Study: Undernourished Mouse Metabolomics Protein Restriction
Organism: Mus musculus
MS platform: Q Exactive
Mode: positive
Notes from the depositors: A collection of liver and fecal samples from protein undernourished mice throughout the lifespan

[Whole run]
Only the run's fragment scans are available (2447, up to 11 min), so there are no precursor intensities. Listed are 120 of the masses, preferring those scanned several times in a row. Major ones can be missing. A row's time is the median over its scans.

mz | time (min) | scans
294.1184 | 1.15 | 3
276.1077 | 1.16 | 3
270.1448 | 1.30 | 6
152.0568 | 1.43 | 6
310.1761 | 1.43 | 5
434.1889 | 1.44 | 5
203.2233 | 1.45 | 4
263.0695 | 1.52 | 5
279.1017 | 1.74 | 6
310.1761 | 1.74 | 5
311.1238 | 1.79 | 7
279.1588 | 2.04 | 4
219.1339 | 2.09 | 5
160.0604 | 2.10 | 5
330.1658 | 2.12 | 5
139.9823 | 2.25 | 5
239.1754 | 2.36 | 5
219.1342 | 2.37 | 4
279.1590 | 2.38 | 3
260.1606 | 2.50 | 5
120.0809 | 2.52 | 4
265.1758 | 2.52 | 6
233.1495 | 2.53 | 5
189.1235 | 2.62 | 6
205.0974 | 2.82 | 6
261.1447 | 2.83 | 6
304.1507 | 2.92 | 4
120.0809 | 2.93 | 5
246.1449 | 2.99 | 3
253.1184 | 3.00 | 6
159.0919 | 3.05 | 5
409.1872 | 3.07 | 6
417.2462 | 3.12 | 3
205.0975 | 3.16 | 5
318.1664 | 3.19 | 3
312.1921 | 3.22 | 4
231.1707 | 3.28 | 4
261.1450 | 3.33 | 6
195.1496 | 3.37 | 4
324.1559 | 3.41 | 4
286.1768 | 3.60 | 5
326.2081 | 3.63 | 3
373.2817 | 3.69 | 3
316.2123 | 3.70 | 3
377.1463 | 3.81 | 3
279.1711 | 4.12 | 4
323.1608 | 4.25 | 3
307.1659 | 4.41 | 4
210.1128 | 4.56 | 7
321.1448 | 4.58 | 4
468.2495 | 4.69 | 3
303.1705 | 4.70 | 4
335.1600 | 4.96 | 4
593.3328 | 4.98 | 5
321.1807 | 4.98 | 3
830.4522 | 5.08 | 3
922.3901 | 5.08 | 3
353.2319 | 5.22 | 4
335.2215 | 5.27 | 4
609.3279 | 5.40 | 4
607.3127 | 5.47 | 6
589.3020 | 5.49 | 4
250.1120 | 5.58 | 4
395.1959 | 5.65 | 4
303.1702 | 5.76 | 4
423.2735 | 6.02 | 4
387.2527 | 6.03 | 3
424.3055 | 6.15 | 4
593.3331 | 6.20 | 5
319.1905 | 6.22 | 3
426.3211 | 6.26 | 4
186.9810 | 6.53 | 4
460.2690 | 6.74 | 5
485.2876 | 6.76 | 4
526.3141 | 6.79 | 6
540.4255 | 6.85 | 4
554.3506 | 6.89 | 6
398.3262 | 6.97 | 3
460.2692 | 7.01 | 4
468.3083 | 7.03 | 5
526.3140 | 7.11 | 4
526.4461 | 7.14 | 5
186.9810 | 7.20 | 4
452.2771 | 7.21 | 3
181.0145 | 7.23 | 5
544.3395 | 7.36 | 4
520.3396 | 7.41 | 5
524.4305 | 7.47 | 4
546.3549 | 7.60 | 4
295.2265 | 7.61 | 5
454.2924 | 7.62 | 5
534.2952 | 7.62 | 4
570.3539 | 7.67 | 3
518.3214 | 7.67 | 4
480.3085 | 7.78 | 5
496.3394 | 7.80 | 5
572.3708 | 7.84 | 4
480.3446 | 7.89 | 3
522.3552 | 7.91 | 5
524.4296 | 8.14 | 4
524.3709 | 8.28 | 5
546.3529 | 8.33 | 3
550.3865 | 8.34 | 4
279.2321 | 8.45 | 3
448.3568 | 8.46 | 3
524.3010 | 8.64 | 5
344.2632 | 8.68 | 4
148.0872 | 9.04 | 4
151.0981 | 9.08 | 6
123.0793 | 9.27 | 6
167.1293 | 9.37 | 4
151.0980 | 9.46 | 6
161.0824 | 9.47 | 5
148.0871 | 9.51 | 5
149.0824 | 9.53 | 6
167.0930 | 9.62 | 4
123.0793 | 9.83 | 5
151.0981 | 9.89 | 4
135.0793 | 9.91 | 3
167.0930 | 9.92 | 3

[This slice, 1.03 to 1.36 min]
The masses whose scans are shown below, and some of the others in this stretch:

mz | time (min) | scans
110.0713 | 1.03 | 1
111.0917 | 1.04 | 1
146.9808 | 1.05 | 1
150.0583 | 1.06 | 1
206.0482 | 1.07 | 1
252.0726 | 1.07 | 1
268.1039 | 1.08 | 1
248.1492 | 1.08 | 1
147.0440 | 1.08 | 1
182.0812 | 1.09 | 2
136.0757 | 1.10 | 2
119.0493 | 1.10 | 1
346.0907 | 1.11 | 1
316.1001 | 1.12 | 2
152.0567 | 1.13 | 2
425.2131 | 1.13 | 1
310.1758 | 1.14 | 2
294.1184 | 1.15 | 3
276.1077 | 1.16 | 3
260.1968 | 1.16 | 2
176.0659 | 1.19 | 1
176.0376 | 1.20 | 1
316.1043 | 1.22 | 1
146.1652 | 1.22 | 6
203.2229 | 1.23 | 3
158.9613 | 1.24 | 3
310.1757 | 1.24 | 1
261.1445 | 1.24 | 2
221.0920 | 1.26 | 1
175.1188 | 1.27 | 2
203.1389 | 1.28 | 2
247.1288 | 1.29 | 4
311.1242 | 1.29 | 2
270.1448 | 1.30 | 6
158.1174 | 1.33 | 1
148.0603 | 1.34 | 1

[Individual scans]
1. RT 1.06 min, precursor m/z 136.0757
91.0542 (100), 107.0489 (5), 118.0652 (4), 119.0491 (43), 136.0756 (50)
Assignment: Composition C8H10NO+; not identified further. May be an in-source fragment. Estimated probability 1.00.
Annotated peaks: 136.0756 = precursor | 119.0491 = C8H7O+ | 118.0652 = C8H8N+ | 107.0489 = C7H7O+ | 91.0542 = C7H7+

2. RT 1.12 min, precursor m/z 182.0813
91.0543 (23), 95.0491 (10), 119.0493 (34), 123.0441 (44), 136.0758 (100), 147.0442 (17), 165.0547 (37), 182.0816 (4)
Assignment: Composition C9H12NO3+; not identified further. Estimated probability 1.00.
Annotated peaks: 182.0816 = precursor | 165.0547 = C9H9O3+ | 147.0442 = C9H7O2+ | 136.0758 = C8H10NO+ | 123.0441 = C7H7O2+ | 119.0493 = C8H7O+ | 95.0491 = C6H7O+ | 91.0543 = C7H7+

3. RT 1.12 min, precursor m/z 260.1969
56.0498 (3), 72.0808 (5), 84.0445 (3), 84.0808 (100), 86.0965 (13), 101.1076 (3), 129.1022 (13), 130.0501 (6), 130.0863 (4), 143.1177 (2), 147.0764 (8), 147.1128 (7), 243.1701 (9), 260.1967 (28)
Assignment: [M+H]+ of C12H25N3O3; a weak lead is H-Lys-Leu-OH, CC(C)CC(NC(=O)C(N)CCCCN)C(=O)O or something close to it. Estimated probability 0.57.
Annotated peaks: 260.1967 = precursor | 243.1701 = C12H23N2O3+ | 147.1128 = C6H15N2O2+ | 147.0764 = C5H11N2O3+ | 130.0501 = C5H8NO3+ | 129.1022 = C6H13N2O+ | 86.0965 = C5H12N+ | 84.0808 = C5H10N+ | 72.0808 = C4H10N+

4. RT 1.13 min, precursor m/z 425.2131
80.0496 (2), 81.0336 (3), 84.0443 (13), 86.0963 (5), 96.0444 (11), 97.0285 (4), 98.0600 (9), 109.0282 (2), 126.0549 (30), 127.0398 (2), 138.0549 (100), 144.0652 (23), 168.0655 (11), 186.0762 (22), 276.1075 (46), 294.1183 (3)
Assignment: Ion C16H30N6NaO6+, likely [M+Na]+ of C16H30N6O6; structure open. This ion alone may not settle the call. Estimated probability 0.73.
Annotated peaks: 276.1075 = C10H15N5NaO3+ | 186.0762 = C8H12NO4+ | 168.0655 = C8H10NO3+ | 144.0652 = C6H10NO3+ | 138.0549 = C7H8NO2+ | 126.0549 = C6H8NO2+ | 98.0600 = C5H8NO+ | 96.0444 = C5H6NO+ | 86.0963 = C5H12N+ | 84.0443 = C4H6NO+

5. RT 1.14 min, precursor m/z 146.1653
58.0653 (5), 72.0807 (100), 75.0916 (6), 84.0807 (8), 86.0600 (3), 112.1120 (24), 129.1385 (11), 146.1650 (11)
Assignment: spermidine, C7H19N3, [M+H]+, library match (level 2). SMILES NCCCCNCCCN.
Annotated peaks: 146.1650 = precursor | 129.1385 = C7H17N2+ | 75.0916 = C3H11N2+ | 72.0807 = C4H10N+ (piece *CCCCN) | 58.0653 = C3H8N+

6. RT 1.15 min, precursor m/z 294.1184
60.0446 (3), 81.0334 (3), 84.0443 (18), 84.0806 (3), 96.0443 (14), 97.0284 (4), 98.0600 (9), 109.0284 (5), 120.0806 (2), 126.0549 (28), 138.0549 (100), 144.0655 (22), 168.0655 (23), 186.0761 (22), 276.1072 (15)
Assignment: [M+H]+ of N-Acetylmuramic Acid (C11H19NO8); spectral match. C(C)(=O)NC1C(O)OC(CO)C(O)C1OC(C)C(=O)O.
Annotated peaks: 276.1072 = C11H18NO7+ | 186.0761 = C8H12NO4+ | 168.0655 = C8H10NO3+ | 144.0655 = C6H10NO3+ | 138.0549 = C7H8NO2+ | 126.0549 = C6H8NO2+ | 109.0284 = C6H5O2+ | 98.0600 = C5H8NO+ | 97.0284 = C5H5O2+ | 96.0443 = C5H6NO+ | 84.0443 = C4H6NO+ | 81.0334 = C5H5O+ | 60.0446 = C2H6NO+

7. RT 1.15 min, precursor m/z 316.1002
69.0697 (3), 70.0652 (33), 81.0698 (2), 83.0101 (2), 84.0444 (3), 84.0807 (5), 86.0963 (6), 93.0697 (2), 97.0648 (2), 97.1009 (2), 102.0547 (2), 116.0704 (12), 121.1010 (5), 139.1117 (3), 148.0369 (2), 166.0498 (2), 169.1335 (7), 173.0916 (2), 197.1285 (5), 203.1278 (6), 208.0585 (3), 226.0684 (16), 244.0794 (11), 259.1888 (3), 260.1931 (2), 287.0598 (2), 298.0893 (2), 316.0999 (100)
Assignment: Elutes with scan 6, and the two masses fit one molecule, C11H19NO8, as [M+H]+ there and [M+Na]+ here. Likely N-Acetylmuramic Acid, CC(=O)NC1C(O)OC(CO)C(O)C1OC(C)C(=O)O or a close isomer (C11H19NO8, [M+Na]+). Estimated probability 0.84.
Possible structures for C11H19NO8 [M+Na]+ (probability): 0.79 N-Acetylmuramic Acid, CC(=O)NC1C(O)OC(CO)C(O)C1OC(C)C(=O)O | 0.21 none of these
Annotated peaks: 316.0999 = precursor | 298.0893 = C11H17NNaO7+ | 244.0794 = C8H15NNaO6+ | 226.0684 = C8H13NNaO5+ | 208.0585 = C8H11NNaO4+ | 203.1278 = C10H19O4+ | 166.0498 = C8H8NO3+ | 148.0369 = C6H7NNaO2+ | 139.1117 = C9H15O+ | 121.1010 = C9H13+ | 116.0704 = C5H10NO2+ | 102.0547 = C4H8NO2+ | 97.1009 = C7H13+ | 97.0648 = C6H9O+ | 93.0697 = C7H9+ | 86.0963 = C5H12N+ | 84.0807 = C5H10N+ | 84.0444 = C4H6NO+ | 83.0101 = C2H4NaO2+ | 81.0698 = C6H9+ | 70.0652 = C4H8N+ | 69.0697 = C5H9+

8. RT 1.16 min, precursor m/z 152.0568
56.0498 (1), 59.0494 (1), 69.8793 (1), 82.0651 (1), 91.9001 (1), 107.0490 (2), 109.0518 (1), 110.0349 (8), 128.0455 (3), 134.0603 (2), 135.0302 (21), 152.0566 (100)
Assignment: Composition C5H6N5O+; not identified further. Estimated probability 1.00. Class: Imidazopyrimidines.
Annotated peaks: 152.0566 = precursor | 135.0302 = C5H3N4O+ | 110.0349 = C4H4N3O+ | 109.0518 = C4H5N4+ | 56.0498 = C3H6N+

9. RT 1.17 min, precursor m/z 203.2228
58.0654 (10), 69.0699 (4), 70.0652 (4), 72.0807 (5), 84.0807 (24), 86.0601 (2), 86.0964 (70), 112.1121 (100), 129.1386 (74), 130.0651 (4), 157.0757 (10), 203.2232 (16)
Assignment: Formula C10H26N4, ion [M+H]+. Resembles Spermine (NCCCNCCCCNCCCN) but not peak for peak; possibly an isomer.
Annotated peaks: 203.2232 = precursor | 129.1386 = C7H17N2+ | 84.0807 = C5H10N+ | 72.0807 = C4H10N+ | 70.0652 = C4H8N+ | 58.0654 = C3H8N+

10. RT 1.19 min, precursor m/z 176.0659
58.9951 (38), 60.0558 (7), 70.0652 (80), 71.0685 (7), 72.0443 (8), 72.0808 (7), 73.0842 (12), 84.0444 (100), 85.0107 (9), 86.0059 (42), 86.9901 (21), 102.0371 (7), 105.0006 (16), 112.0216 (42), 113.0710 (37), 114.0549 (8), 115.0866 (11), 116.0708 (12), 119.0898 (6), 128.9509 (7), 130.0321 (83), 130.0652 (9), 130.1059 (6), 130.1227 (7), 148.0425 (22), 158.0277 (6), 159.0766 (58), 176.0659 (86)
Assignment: Best ion formula, uncertain: C5H10N3O4+. May be an in-source fragment.

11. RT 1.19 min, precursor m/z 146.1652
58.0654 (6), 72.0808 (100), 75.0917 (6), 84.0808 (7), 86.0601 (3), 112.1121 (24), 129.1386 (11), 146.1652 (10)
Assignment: spermidine, C7H19N3, [M+H]+, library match (level 2). SMILES NCCCCNCCCN.
Annotated peaks: 146.1652 = precursor | 129.1386 = C7H17N2+ | 75.0917 = C3H11N2+ | 72.0808 = C4H10N+ (piece *CCCCN) | 58.0654 = C3H8N+

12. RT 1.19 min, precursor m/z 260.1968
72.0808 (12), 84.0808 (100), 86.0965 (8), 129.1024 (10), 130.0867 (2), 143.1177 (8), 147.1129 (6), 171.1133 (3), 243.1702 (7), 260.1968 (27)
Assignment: C12H25N3O3, seen as [M+H]+. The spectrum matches H-Lys-Leu-OH, CC(C)CC(NC(=O)C(N)CCCCN)C(=O)O (MSI level 2). The isomer Lysyl-Isoleucine (CCC(C)C(NC(=O)C(N)CCCCN)C(=O)O) fits about as well.
Annotated peaks: 260.1968 = precursor | 243.1702 = C12H23N2O3+ | 147.1129 = C6H15N2O2+ | 130.0867 = C6H12NO2+ | 129.1024 = C6H13N2O+ | 86.0965 = C5H12N+ | 84.0808 = C5H10N+

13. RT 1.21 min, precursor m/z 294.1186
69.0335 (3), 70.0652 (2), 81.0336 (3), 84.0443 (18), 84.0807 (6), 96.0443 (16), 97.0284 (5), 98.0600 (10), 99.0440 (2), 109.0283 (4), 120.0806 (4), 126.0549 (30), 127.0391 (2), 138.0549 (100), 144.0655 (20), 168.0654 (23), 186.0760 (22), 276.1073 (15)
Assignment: C11H19NO8, seen as [M+H]+. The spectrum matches N-Acetylmuramic Acid, CC(=O)NC1C(O)OC(CO)C(O)C1OC(C)C(=O)O (MSI level 2). A positional isomer or stereoisomer could give the same spectrum.
Annotated peaks: 276.1073 = C11H18NO7+ | 186.0760 = C8H12NO4+ | 168.0654 = C8H10NO3+ | 144.0655 = C6H10NO3+ | 138.0549 = C7H8NO2+ | 127.0391 = C6H7O3+ | 126.0549 = C6H8NO2+ | 109.0283 = C6H5O2+ | 99.0440 = C5H7O2+ | 98.0600 = C5H8NO+ | 97.0284 = C5H5O2+ | 96.0443 = C5H6NO+ | 84.0443 = C4H6NO+ | 81.0336 = C5H5O+

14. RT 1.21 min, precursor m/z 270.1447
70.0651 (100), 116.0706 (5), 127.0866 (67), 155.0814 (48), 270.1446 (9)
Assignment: Likely Gly-Pro-Pro, NCC(=O)N1CCCC1C(=O)N1CCCC1C(=O)O or a close isomer (C12H19N3O4, [M+H]+). Estimated probability 0.81.
Annotated peaks: 270.1446 = precursor | 155.0814 = C7H11N2O2+ | 127.0866 = C6H11N2O+ | 116.0706 = C5H10NO2+ | 70.0651 = C4H8N+

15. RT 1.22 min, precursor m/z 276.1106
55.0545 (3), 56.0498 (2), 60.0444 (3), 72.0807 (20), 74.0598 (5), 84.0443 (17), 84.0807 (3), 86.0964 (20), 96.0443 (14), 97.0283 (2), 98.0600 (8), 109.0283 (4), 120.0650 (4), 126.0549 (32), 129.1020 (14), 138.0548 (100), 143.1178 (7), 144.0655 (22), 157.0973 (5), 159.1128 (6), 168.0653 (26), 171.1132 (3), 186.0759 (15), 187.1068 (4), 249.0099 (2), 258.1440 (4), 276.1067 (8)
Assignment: Comes out with scan 6, and together they fit one molecule, C11H19NO8, as [M+H]+ there and [M+H-H2O]+ here. So this ion is probably C11H18NO7+.
Possible structures for C11H19NO8 [M+H-H2O]+ (probability): 0.17 N-Acetylmuramic Acid, CC(=O)NC1C(O)OC(CO)C(O)C1OC(C)C(=O)O | 0.83 none of these
Annotated peaks: 276.1067 = precursor | 186.0759 = C8H12NO4+ | 168.0653 = C8H10NO3+ | 144.0655 = C6H10NO3+ | 138.0548 = C7H8NO2+ | 126.0549 = C6H8NO2+ | 120.0650 = C4H10NO3+ | 98.0600 = C5H8NO+ | 96.0443 = C5H6NO+ | 86.0964 = C5H12N+ | 84.0443 = C4H6NO+ | 74.0598 = C3H8NO+ | 72.0807 = C4H10N+

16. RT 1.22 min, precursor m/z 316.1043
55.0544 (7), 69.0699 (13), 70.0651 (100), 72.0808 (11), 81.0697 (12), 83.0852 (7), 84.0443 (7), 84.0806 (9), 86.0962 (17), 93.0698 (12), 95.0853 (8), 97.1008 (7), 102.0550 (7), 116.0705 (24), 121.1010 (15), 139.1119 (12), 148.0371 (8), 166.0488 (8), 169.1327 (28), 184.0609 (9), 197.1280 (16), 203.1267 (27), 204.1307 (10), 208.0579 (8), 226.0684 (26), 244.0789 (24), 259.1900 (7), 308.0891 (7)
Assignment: Small ions: 139.1119 C9H15O+, 121.1010 C9H13+, 116.0705 C5H10NO2+, 102.0550 C4H8NO2+, 97.1008 C7H13+, 95.0853 C7H11+, 93.0698 C7H9+, 86.0962 C5H12N+, 84.0806 C5H10N+, 84.0443 C4H6NO+, 83.0852 C6H11+, 81.0697 C6H9+, 72.0808 C4H10N+, 70.0651 C4H8N+, 69.0699 C5H9+, 55.0544 C4H7+. No formula scored well. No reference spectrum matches.

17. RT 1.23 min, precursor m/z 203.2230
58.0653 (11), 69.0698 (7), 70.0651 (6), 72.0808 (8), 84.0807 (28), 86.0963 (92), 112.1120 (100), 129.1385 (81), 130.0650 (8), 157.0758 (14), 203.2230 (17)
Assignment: Tentative: Spermine (C10H26N4, [M+H]+), NCCCNCCCCNCCCN, or a close isomer.
Annotated peaks: 203.2230 = precursor | 129.1385 = C7H17N2+ | 84.0807 = C5H10N+ | 72.0808 = C4H10N+ | 70.0651 = C4H8N+ | 58.0653 = C3H8N+

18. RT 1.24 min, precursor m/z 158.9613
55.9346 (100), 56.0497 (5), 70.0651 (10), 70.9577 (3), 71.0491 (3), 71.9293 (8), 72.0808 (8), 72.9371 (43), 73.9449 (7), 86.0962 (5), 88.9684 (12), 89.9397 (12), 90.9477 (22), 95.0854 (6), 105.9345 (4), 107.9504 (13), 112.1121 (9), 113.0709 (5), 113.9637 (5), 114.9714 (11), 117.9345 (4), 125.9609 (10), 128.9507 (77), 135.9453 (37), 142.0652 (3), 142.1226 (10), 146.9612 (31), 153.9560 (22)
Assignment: Likely salt cluster ion. Estimated probability 0.80.

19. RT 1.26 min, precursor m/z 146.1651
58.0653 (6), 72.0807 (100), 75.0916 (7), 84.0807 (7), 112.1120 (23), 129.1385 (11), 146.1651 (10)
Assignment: [M+H]+, C7H19N3, NCCCCNCCCN, spermidine [level 2].
Annotated peaks: 146.1651 = precursor | 129.1385 = C7H17N2+ | 75.0916 = C3H11N2+ | 72.0807 = C4H10N+ (piece *CCCCN) | 58.0653 = C3H8N+

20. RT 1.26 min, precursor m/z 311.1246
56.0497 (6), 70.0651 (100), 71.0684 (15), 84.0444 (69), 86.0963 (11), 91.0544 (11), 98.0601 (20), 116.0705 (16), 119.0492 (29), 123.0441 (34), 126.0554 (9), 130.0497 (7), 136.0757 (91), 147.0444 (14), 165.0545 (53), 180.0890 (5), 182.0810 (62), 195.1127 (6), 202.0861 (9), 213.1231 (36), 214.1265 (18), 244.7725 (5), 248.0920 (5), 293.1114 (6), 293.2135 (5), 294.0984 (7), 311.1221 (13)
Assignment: Glutamyltyrosine, NC(CCC(=O)NC(Cc1ccc(O)cc1)C(=O)O)C(=O)O; C14H18N2O6, [M+H]+. No standard was run. Estimated probability 0.95.
Possible structures for C14H18N2O6 [M+H]+ (probability): 0.95 Glutamyltyrosine, NC(CCC(=O)NC(Cc1ccc(O)cc1)C(=O)O)C(=O)O | 0.05 none of these
Annotated peaks: 311.1221 = precursor | 294.0984 = C14H16NO6+ | 248.0920 = C13H14NO4+ | 213.1231 = C10H17N2O3+ | 202.0861 = C12H12NO2+ | 195.1127 = C10H15N2O2+ | 182.0810 = C9H12NO3+ (piece *NC(Cc1ccc(O)cc1)C(=O)O) | 165.0545 = C9H9O3+ (piece *C(Cc1ccc(O)cc1)C(=O)O) | 147.0444 = C9H7O2+ | 136.0757 = C8H10NO+ tyrosine immonium | 130.0497 = C5H8NO3+ (piece *C(=O)CCC(N)C(=O)O) | 126.0554 = C6H8NO2+ | 123.0441 = C7H7O2+ | 119.0492 = C8H7O+ | 116.0705 = C5H10NO2+ | 98.0601 = C5H8NO+ | 91.0544 = C7H7+ benzyl/tropylium | 86.0963 = C5H12N+ | 84.0444 = C4H6NO+ | 70.0651 = C4H8N+ | 56.0497 = C3H6N+

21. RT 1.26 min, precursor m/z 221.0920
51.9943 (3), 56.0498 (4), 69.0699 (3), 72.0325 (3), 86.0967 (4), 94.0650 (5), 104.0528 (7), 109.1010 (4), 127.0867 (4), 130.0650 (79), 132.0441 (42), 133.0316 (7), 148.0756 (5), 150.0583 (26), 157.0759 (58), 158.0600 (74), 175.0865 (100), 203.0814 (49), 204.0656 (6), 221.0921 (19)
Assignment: Tentatively Oxindolylalanine, NC(CC1C(=O)Nc2ccccc21)C(=O)O (C11H12N2O3, [M+H]+). Estimated probability 0.62.
Possible structures for C11H12N2O3 [M+H]+ (probability): 0.62 Oxindolylalanine, NC(CC1C(=O)Nc2ccccc21)C(=O)O | 0.04 O=C(O)C1CC2c3ccccc3NOC2N1 | 0.04 2-(3-amino-2-oxo-3,4-dihydro-1H-quinolin-4-yl)acetic acid, NC1C(=O)Nc2ccccc2C1CC(=O)O | 0.03 O=C(O)C1CC2(O)c3ccccc3NC2N1 | 0.27 none of these
Annotated peaks: 221.0921 = precursor | 204.0656 = C11H10NO3+ | 203.0814 = C11H11N2O2+ | 175.0865 = C10H11N2O+ | 158.0600 = C10H8NO+ | 157.0759 = C10H9N2+ | 148.0756 = C9H10NO+ | 132.0441 = C8H6NO+ | 130.0650 = C9H8N+ | 94.0650 = C6H8N+ | 56.0498 = C3H6N+

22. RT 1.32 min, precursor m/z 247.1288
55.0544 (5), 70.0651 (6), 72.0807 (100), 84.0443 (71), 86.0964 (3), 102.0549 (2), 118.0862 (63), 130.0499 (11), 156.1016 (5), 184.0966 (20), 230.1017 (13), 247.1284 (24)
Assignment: [M+H]+ of C10H18N2O5, probably gamma-glutamylvaline, CC(C)C(NC(=O)CCC(N)C(=O)O)C(=O)O. Estimated probability 0.71. Class: Carboxylic acids and derivatives.
Possible structures for C10H18N2O5 [M+H]+ (probability): 0.71 gamma-glutamylvaline, CC(C)C(NC(=O)CCC(N)C(=O)O)C(=O)O | 0.04 2-amino-5-[[(1S)-1-carboxybutyl]amino]-5-oxopentanoic acid, CCCC(NC(=O)CCC(N)C(=O)O)C(=O)O | 0.25 none of these
Annotated peaks: 247.1284 = precursor | 230.1017 = C10H16NO5+ | 184.0966 = C9H14NO3+ | 156.1016 = C8H14NO2+ | 130.0499 = C5H8NO3+ (piece *C(=O)CCC(N)C(=O)O) | 118.0862 = C5H12NO2+ (piece *NC(C(=O)O)C(C)C) | 84.0443 = C4H6NO+ | 72.0807 = C4H10N+ valine immonium | 70.0651 = C4H8N+ | 55.0544 = C4H7+

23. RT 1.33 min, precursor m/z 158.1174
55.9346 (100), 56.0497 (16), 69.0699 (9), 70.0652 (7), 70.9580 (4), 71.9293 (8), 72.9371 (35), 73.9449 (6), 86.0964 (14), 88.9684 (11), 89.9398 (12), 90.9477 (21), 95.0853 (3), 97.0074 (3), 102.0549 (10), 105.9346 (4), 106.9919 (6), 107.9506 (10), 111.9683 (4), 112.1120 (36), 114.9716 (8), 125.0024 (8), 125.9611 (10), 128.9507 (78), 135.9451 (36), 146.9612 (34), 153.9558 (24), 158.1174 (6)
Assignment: Composition C8H16NO2+; not identified further. A better scan would help confirm this. Some main peaks are unassigned, so the spectrum may be mixed.

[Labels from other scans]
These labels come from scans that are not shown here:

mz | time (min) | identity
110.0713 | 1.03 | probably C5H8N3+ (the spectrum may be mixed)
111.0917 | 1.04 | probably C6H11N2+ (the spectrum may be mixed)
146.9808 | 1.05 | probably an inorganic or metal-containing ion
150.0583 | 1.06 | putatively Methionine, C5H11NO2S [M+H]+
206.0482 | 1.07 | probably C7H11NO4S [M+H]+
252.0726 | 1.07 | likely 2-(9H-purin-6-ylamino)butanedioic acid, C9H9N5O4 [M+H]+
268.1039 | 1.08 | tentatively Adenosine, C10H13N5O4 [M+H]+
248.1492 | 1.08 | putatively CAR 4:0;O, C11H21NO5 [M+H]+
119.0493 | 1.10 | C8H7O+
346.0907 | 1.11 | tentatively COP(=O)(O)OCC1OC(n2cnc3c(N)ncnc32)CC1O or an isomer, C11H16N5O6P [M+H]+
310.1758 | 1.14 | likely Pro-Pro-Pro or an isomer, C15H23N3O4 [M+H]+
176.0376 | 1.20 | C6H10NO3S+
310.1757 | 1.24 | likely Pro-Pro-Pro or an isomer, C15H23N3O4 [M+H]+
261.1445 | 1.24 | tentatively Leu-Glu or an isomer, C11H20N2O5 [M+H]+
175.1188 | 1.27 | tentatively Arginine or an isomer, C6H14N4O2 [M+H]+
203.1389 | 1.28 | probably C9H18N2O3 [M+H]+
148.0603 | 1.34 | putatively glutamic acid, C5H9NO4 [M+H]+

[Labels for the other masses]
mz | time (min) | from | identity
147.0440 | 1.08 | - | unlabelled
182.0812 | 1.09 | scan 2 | C9H12NO3+
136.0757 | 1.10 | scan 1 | C8H10NO+
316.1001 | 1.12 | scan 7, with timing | probably [M+Na]+ of the molecule that gives 294.1184 (putatively N-Acetylmuramic Acid)
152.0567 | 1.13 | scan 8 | C5H6N5O+
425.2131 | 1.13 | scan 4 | probably C16H30N6O6 [M+Na]+
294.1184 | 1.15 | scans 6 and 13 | putatively N-Acetylmuramic Acid, C11H19NO8 [M+H]+
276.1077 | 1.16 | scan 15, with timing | probably [M+H-H2O]+ of the molecule that gives 294.1184 (putatively N-Acetylmuramic Acid)
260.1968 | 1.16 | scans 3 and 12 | putatively H-Lys-Leu-OH or an isomer, C12H25N3O3 [M+H]+
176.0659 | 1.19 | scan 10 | tentatively C5H10N3O4+
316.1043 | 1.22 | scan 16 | unlabelled
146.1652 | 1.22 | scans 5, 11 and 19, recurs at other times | putatively spermidine, C7H19N3 [M+H]+ (perhaps background, or a peak's tail)
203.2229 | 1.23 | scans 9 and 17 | tentatively Spermine or an isomer, C10H26N4 [M+H]+
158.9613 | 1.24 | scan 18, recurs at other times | probably a salt cluster ion (perhaps background, or a peak's tail)
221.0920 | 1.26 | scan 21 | tentatively Oxindolylalanine, C11H12N2O3 [M+H]+
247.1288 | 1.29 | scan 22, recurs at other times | likely gamma-glutamylvaline, C10H18N2O5 [M+H]+ (perhaps background, or a peak's tail)
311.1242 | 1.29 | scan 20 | Glutamyltyrosine, C14H18N2O6 [M+H]+
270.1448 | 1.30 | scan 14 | likely Gly-Pro-Pro or an isomer, C12H19N3O4 [M+H]+
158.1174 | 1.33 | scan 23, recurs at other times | probably C8H16NO2+ (the spectrum may be mixed) (perhaps background, or a peak's tail)

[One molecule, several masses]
- At 1.15 min, 3 masses probably come from one molecule, putatively N-Acetylmuramic Acid (C11H19NO8): 294.1184 [M+H]+, 316.1001 [M+Na]+ and 276.1077 [M+H-H2O]+.